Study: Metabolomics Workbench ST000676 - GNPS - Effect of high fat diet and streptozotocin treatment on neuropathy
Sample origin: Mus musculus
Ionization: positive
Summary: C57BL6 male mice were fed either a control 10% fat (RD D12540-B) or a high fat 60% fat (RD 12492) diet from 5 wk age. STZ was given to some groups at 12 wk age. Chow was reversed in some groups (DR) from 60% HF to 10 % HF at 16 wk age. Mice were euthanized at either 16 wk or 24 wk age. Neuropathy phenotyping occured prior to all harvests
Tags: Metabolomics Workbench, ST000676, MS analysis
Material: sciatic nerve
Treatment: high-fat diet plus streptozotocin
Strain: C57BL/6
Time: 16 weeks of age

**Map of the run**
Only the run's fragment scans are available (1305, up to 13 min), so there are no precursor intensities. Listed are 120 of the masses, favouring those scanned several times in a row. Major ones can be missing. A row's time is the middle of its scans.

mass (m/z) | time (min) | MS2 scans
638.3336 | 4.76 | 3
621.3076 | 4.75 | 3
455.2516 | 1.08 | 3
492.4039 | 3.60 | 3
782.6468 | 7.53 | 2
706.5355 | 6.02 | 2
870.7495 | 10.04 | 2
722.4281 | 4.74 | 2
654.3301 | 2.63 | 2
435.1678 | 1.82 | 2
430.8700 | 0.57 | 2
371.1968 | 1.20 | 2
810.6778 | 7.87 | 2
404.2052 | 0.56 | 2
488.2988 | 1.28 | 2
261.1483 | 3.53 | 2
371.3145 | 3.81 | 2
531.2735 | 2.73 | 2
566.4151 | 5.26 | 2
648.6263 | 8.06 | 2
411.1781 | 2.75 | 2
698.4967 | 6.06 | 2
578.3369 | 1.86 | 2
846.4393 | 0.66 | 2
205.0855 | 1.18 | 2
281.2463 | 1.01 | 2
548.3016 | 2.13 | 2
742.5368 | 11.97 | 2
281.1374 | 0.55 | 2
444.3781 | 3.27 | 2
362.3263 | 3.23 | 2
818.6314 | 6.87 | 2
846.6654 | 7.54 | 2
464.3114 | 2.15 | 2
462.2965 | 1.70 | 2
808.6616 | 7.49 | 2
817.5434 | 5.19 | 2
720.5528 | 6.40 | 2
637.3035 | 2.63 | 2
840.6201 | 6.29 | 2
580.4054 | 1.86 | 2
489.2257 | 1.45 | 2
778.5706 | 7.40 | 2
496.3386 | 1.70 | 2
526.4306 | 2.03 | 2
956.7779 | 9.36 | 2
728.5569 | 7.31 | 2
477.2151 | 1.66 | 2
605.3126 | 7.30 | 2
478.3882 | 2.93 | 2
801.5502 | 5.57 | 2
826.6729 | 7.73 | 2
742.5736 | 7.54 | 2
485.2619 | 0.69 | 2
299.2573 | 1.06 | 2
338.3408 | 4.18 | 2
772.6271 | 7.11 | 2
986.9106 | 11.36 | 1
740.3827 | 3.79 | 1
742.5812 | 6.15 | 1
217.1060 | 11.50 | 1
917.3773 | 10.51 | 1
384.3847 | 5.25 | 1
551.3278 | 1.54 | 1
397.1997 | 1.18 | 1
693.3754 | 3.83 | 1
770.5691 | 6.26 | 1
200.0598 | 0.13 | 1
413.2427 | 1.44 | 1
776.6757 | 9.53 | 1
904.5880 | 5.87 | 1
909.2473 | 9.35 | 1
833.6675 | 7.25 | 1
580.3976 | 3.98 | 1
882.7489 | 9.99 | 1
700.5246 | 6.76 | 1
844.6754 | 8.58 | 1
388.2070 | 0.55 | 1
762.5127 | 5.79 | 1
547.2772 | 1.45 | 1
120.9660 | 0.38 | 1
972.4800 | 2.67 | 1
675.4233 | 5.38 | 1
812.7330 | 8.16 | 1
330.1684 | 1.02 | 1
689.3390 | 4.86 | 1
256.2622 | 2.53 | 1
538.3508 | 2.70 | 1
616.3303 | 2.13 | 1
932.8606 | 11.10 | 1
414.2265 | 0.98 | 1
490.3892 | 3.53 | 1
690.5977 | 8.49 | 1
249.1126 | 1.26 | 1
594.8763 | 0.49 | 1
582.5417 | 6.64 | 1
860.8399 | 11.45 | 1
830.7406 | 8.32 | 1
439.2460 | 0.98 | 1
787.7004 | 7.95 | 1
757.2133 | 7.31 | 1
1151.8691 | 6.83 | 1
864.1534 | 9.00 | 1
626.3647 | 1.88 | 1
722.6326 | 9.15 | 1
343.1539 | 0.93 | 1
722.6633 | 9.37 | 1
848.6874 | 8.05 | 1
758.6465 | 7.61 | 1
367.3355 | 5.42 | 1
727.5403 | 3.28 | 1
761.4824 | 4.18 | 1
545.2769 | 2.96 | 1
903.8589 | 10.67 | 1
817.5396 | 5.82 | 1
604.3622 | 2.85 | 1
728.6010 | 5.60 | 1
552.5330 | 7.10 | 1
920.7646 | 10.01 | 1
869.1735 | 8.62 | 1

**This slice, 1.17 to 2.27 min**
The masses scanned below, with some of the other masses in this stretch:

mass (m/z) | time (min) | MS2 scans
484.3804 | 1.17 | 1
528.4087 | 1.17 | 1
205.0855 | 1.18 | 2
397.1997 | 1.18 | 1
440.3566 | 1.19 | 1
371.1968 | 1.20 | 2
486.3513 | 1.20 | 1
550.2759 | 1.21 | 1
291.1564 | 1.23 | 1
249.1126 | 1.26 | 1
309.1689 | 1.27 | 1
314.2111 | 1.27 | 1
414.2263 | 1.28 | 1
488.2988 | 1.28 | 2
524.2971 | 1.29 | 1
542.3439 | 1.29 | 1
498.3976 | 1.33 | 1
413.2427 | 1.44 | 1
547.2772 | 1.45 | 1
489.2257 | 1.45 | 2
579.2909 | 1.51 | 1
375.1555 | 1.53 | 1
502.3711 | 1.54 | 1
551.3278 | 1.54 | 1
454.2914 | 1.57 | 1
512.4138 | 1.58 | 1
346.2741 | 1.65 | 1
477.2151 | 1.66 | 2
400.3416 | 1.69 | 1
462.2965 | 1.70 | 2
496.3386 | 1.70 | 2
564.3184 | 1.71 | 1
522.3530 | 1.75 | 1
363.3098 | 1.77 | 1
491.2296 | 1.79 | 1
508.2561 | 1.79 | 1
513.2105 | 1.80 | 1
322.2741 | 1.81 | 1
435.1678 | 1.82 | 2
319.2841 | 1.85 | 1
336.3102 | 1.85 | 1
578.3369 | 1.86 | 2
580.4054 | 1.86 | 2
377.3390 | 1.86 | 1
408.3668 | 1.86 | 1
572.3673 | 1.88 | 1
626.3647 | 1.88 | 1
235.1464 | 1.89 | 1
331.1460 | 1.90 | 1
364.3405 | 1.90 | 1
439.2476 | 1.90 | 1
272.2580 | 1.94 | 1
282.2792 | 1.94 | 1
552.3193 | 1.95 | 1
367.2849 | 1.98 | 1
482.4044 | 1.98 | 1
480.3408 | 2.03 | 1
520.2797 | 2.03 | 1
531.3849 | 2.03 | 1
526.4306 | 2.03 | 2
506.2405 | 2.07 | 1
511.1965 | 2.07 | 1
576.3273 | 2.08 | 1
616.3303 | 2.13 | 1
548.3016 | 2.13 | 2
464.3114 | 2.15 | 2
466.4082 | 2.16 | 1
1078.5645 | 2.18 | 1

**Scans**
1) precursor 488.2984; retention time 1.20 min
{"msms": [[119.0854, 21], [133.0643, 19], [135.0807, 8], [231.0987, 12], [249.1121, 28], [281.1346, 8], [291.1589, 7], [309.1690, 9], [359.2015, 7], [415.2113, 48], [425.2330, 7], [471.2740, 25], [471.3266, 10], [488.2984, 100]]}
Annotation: Ion formula probably C28H42NO6+.
Fragment ions: 119.0854 C9H11+; 133.0643 C9H9O+; 135.0807 C9H11O+; 249.1121 C14H17O4+; 291.1589 C17H23O4+; 309.1690 C17H25O5+; 359.2015 C25H27O2+; 415.2113 C24H31O6+ (C4H11N lost); 425.2330 C26H33O5+; 471.2740 C28H39O6+ (NH3 lost); 488.2984 precursor

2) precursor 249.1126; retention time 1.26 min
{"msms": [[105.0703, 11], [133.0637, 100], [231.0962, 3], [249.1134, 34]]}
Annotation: Small ions: 105.0703 C8H9+. Tentative formulas, best first: C15H13N4+ 0.39.

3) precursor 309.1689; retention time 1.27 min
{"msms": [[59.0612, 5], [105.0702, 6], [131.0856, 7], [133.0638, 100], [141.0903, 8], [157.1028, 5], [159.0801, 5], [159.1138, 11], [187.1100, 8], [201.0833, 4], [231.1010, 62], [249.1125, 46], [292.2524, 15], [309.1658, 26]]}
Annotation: Ion formula probably C17H25O5+.
Fragment ions: 105.0702 C8H9+; 131.0856 C10H11+; 133.0638 C9H9O+; 141.0903 C8H13O2+; 159.0801 C11H11O+; 231.1010 C14H15O3+; 249.1125 C14H17O4+ (C3H8O lost)

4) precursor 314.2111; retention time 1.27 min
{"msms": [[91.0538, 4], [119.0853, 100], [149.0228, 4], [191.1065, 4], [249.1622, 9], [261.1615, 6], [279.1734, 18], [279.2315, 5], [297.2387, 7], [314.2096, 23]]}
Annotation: Ion C20H28NO2+, likely [M+NH4]+ of C20H24O2; structure open.
Fragment ions: 119.0853 C9H11+; 249.1622 C19H21+; 279.1734 C20H23O+ (H2O + NH3 lost); 314.2096 precursor

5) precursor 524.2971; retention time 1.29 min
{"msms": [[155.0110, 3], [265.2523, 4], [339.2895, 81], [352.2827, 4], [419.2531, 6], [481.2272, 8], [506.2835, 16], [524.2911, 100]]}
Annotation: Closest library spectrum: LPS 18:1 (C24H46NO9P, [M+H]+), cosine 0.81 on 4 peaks; too weak to name it. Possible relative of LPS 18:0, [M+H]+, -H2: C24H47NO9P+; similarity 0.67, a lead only.

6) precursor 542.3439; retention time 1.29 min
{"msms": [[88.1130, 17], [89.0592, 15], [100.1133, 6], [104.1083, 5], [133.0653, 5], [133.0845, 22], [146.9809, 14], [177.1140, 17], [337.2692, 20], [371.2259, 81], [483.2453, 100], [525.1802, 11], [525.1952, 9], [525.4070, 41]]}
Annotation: Small ions: 89.0592 C4H9O2+, 88.1130 C5H14N+.

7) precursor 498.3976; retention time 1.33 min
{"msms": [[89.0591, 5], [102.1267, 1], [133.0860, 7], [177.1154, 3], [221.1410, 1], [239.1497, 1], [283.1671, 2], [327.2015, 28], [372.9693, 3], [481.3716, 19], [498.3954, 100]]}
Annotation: Neutral losses: NH3 to 481.3716. Small ions: 89.0591 C4H9O2+.

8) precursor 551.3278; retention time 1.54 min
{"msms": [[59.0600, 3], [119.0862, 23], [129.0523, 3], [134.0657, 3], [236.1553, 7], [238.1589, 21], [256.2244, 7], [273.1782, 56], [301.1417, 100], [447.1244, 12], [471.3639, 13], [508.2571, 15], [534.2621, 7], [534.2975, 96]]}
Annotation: Neutral losses: HPO3 to 471.3639. Small ions: 119.0862 C9H11+.

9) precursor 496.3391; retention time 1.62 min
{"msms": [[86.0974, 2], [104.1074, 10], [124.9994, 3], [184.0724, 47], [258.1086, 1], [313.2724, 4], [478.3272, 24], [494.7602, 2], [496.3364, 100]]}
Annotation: lysophosphatidylcholine; LPC 16:0; C24H50NO7P; [M+H]+.
Fragment ions: 104.1074 C5H14NO+; 124.9994 C2H6O4P+; 184.0724 C5H15NO4P+; 313.2724 C19H37O3+; 478.3272 C24H49NO6P+ (H2O lost); 496.3364 precursor

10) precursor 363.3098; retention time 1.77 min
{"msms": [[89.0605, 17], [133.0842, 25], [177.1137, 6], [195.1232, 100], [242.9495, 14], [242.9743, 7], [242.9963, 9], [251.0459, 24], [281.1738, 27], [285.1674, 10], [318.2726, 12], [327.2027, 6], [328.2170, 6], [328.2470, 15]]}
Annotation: [M+H]+ of C20H42O5; a weak lead is 3,6,9,12-Tetraoxatetracosan-1-ol, CCCCCCCCCCCCOCCOCCOCCOCCO or something close to it.

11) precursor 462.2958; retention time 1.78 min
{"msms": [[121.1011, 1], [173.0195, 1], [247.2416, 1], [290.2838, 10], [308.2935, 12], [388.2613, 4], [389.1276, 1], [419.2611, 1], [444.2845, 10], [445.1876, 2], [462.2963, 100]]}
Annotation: Tentatively the lipid LPE 18:1 (C23H46NO7P, [M+H-H2O]+). Another ion of the same compound would help confirm this.
Fragment ions: 121.1011 C9H13+; 247.2416 C18H31+; 290.2838 C20H36N+; 308.2935 C20H38NO+; 388.2613 C20H39NO4P+ (C3H6O2 lost); 444.2845 C23H43NO5P+ (H2O lost); 462.2963 precursor

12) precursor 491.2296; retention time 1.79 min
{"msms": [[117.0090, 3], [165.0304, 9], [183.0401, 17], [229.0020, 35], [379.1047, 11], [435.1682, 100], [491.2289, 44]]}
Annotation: Ion formula probably C23H41O7P2+.
Fragment ions: 165.0304 C5H10O4P+; 229.0020 C5H11O6P2+; 379.1047 C15H25O7P2+; 435.1682 C19H33O7P2+ (C4H8 lost); 491.2289 precursor

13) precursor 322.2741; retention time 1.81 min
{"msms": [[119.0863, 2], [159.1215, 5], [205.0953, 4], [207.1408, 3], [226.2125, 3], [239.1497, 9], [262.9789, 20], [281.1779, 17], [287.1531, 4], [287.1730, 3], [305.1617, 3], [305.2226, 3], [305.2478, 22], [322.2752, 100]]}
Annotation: Ion formula probably C20H36NO2+.

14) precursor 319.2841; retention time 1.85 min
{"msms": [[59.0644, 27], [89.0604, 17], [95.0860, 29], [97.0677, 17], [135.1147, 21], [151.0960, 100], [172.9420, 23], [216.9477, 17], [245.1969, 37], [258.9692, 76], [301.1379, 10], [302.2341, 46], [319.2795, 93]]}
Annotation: Ion formula probably C18H39O4+. Another ion of the same compound would help confirm this.

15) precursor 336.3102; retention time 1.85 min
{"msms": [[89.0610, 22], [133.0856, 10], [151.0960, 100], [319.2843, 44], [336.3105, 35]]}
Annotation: Likely Triethylene Glycol Monododecyl Ether, CCCCCCCCCCCCOCCOCCOCCO or a close isomer (C18H38O4, [M+NH4]+).
Fragment ions: 151.0960 C6H15O4+; 319.2843 C18H39O4+ (NH3 lost); 336.3105 precursor

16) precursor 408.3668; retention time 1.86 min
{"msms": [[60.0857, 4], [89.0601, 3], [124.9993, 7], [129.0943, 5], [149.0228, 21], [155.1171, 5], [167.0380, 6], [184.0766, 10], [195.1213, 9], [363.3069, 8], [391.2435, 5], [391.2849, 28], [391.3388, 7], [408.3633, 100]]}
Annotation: Small ions: 89.0601 C4H9O2+.

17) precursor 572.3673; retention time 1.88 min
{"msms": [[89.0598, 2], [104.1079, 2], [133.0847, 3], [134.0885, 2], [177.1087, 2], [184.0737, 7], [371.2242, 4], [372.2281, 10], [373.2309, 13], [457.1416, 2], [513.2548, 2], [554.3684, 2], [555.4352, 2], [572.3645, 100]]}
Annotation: Small ions: 104.1079 C5H14NO+, 89.0598 C4H9O2+.

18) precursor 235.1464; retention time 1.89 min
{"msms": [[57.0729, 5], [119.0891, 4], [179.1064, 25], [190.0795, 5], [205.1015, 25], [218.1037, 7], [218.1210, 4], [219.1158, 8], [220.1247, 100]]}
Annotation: Ion formula probably C18H19+. May be an in-source fragment.
Fragment ions: 205.1015 C16H13+ (C2H6 lost); 219.1158 C17H15+ (CH4 lost); 220.1247 C17H16+•

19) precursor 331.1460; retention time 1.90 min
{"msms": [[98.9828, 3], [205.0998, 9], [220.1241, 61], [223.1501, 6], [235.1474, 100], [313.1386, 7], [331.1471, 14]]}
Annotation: Tentative formulas, best first: C18H23N2O2S+ 0.65. The first would be C18H22N2O2S as [M+H]+. Assuming C18H23N2O2S+: fragment formulas: 313.1386 C18H21N2OS+, 235.1474 C18H19+.

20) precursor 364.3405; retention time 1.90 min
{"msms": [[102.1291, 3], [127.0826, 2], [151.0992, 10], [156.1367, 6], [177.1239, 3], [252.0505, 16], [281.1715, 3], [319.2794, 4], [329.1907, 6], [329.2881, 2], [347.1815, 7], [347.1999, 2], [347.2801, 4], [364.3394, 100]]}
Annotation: Ion formula probably C20H46NO4+. This spectrum alone may not be enough to confirm it.

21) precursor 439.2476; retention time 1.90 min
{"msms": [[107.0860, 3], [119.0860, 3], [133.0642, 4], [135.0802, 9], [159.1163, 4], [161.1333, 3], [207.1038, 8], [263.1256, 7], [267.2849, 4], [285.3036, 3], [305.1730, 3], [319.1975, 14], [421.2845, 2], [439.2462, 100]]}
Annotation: Small ions: 161.1333 C12H17+, 159.1163 C12H15+, 119.0860 C9H11+, 107.0860 C8H11+.

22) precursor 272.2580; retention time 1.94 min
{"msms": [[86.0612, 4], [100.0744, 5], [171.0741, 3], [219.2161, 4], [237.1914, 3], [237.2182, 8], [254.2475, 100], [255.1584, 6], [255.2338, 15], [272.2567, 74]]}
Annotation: Ion formula probably C16H34NO2+. This spectrum alone may not be enough to confirm it.
Fragment ions: 254.2475 C16H32NO+ (H2O lost); 272.2567 precursor

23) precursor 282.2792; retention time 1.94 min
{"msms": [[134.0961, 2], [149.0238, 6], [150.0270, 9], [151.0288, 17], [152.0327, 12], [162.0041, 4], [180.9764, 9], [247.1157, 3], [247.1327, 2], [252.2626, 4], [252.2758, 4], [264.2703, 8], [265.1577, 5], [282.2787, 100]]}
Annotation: Ion formula probably C18H36NO+.

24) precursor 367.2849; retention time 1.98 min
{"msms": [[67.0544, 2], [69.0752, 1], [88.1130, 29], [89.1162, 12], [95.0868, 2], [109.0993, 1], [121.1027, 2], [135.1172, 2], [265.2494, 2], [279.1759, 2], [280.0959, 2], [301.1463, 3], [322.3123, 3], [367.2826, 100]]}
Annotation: Small ions: 135.1172 C10H15+, 88.1130 C5H14N+, 67.0544 C5H7+.

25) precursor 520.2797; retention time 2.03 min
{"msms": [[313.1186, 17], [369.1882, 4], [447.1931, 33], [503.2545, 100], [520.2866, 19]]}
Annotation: Neutral losses: NH3 to 503.2545. Tentative formulas, best first: C30H38N3O5+ 0.37; C27H42N3O5S+ 0.25.

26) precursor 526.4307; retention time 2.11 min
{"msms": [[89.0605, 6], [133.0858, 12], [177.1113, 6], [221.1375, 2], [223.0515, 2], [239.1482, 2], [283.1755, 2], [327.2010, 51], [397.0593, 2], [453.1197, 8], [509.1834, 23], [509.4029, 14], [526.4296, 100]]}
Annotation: Ion C27H60NO8+, likely [M+NH4]+ of C27H56O8; structure open.
Fragment ions: 327.2010 C14H31O8+; 509.4029 C27H57O8+ (NH3 lost); 526.4296 precursor

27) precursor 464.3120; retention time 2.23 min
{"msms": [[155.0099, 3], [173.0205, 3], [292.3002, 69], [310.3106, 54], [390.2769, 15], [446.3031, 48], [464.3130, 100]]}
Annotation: The ion is C23H47NO6P+. Class: Glycerophospholipids.
Fragment ions: 155.0099 C3H8O5P+; 173.0205 C3H10O6P+; 292.3002 C20H38N+; 310.3106 C20H40NO+; 390.2769 C20H41NO4P+ (C3H6O2 lost); 446.3031 C23H45NO5P+ (H2O lost); 464.3130 precursor

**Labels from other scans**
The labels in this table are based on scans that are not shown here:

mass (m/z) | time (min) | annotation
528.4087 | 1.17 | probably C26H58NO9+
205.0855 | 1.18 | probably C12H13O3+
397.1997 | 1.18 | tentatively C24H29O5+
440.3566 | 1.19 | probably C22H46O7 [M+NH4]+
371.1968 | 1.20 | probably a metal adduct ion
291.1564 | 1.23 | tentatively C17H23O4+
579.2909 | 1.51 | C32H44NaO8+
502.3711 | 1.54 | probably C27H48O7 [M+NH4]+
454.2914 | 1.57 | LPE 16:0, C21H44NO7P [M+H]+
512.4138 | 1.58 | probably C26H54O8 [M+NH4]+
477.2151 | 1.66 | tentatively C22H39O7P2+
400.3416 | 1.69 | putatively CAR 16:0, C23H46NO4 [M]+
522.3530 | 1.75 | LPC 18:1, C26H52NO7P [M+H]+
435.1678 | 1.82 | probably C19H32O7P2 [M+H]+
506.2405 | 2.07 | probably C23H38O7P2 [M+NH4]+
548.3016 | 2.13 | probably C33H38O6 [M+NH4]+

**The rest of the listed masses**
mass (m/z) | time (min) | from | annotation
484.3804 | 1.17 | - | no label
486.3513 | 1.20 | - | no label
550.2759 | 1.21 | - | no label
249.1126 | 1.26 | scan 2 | no label
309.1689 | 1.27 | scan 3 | tentatively C17H25O5+
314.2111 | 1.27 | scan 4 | probably C20H24O2 [M+NH4]+
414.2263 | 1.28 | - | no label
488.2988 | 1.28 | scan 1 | tentatively C28H42NO6+
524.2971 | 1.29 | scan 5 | no label
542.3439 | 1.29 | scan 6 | no label
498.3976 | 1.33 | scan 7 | no label
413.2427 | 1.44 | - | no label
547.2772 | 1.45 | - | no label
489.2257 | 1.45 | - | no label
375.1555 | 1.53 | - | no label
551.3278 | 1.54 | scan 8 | no label
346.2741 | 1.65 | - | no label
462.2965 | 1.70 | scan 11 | tentatively LPE 18:1, C23H46NO7P [M+H-H2O]+
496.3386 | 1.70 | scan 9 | LPC 16:0, C24H50NO7P [M+H]+
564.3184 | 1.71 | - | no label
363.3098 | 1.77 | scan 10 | tentatively 3,6,9,12-Tetraoxatetracosan-1-ol or an isomer, C20H42O5 [M+H]+, usually a lab contaminant
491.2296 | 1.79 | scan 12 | tentatively C23H41O7P2+
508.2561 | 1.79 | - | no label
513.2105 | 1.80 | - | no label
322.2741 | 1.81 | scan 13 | tentatively C20H36NO2+
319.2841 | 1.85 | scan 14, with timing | probably [M+H]+ of the molecule that gives 336.3102 (likely Triethylene Glycol Monododecyl Ether or an isomer), usually a lab contaminant
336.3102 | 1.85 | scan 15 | likely Triethylene Glycol Monododecyl Ether or an isomer, C18H38O4 [M+NH4]+, usually a lab contaminant
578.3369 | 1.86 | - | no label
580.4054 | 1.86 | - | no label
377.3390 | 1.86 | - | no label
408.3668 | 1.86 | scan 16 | no label
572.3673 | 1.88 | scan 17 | no label
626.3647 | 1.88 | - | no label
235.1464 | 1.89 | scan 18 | tentatively C18H19+
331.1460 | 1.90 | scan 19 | no label
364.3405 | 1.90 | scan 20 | tentatively C20H46NO4+
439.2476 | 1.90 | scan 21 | no label
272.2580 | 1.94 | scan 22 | tentatively C16H34NO2+
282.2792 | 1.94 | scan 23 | tentatively C18H36NO+
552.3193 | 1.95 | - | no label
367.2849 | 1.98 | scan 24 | no label
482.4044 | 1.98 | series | probably a PEG-type polymer or detergent, one of a series with steps of C2H4O
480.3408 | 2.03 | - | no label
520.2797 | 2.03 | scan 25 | no label
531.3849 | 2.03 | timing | probably [M+Na]+ of the molecule that gives 526.4306 (C27H56O8), in a PEG-type series, so probably a contaminant
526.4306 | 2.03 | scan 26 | probably C27H56O8 [M+NH4]+, in a PEG-type series, so probably a contaminant
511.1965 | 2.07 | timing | probably [M+Na]+ of the molecule that gives 506.2405 (C23H38O7P2)
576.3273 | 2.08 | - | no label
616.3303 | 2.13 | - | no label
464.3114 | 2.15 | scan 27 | C23H47NO6P+
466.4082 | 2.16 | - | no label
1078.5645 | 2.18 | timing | probably [2M+NH4]+ of the molecule that gives 548.3016 (C33H38O6)

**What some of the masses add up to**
- At 1.85 min, 2 masses probably come from one molecule, likely Triethylene Glycol Monododecyl Ether or an isomer (C18H38O4), usually a lab contaminant: 336.3102 [M+NH4]+ and 319.2841 [M+H]+.
- At 2.03 min, 2 masses probably come from one molecule, C27H56O8, in a PEG-type series, so probably a contaminant: 526.4306 [M+NH4]+ and 531.3849 [M+Na]+.
- At 2.07 min, 2 masses probably come from one molecule, C23H38O7P2: 506.2405 [M+NH4]+ and 511.1965 [M+Na]+.
- At 2.13 min, 2 masses probably come from one molecule, C33H38O6: 548.3016 [M+NH4]+ and 1078.5645 [2M+NH4]+.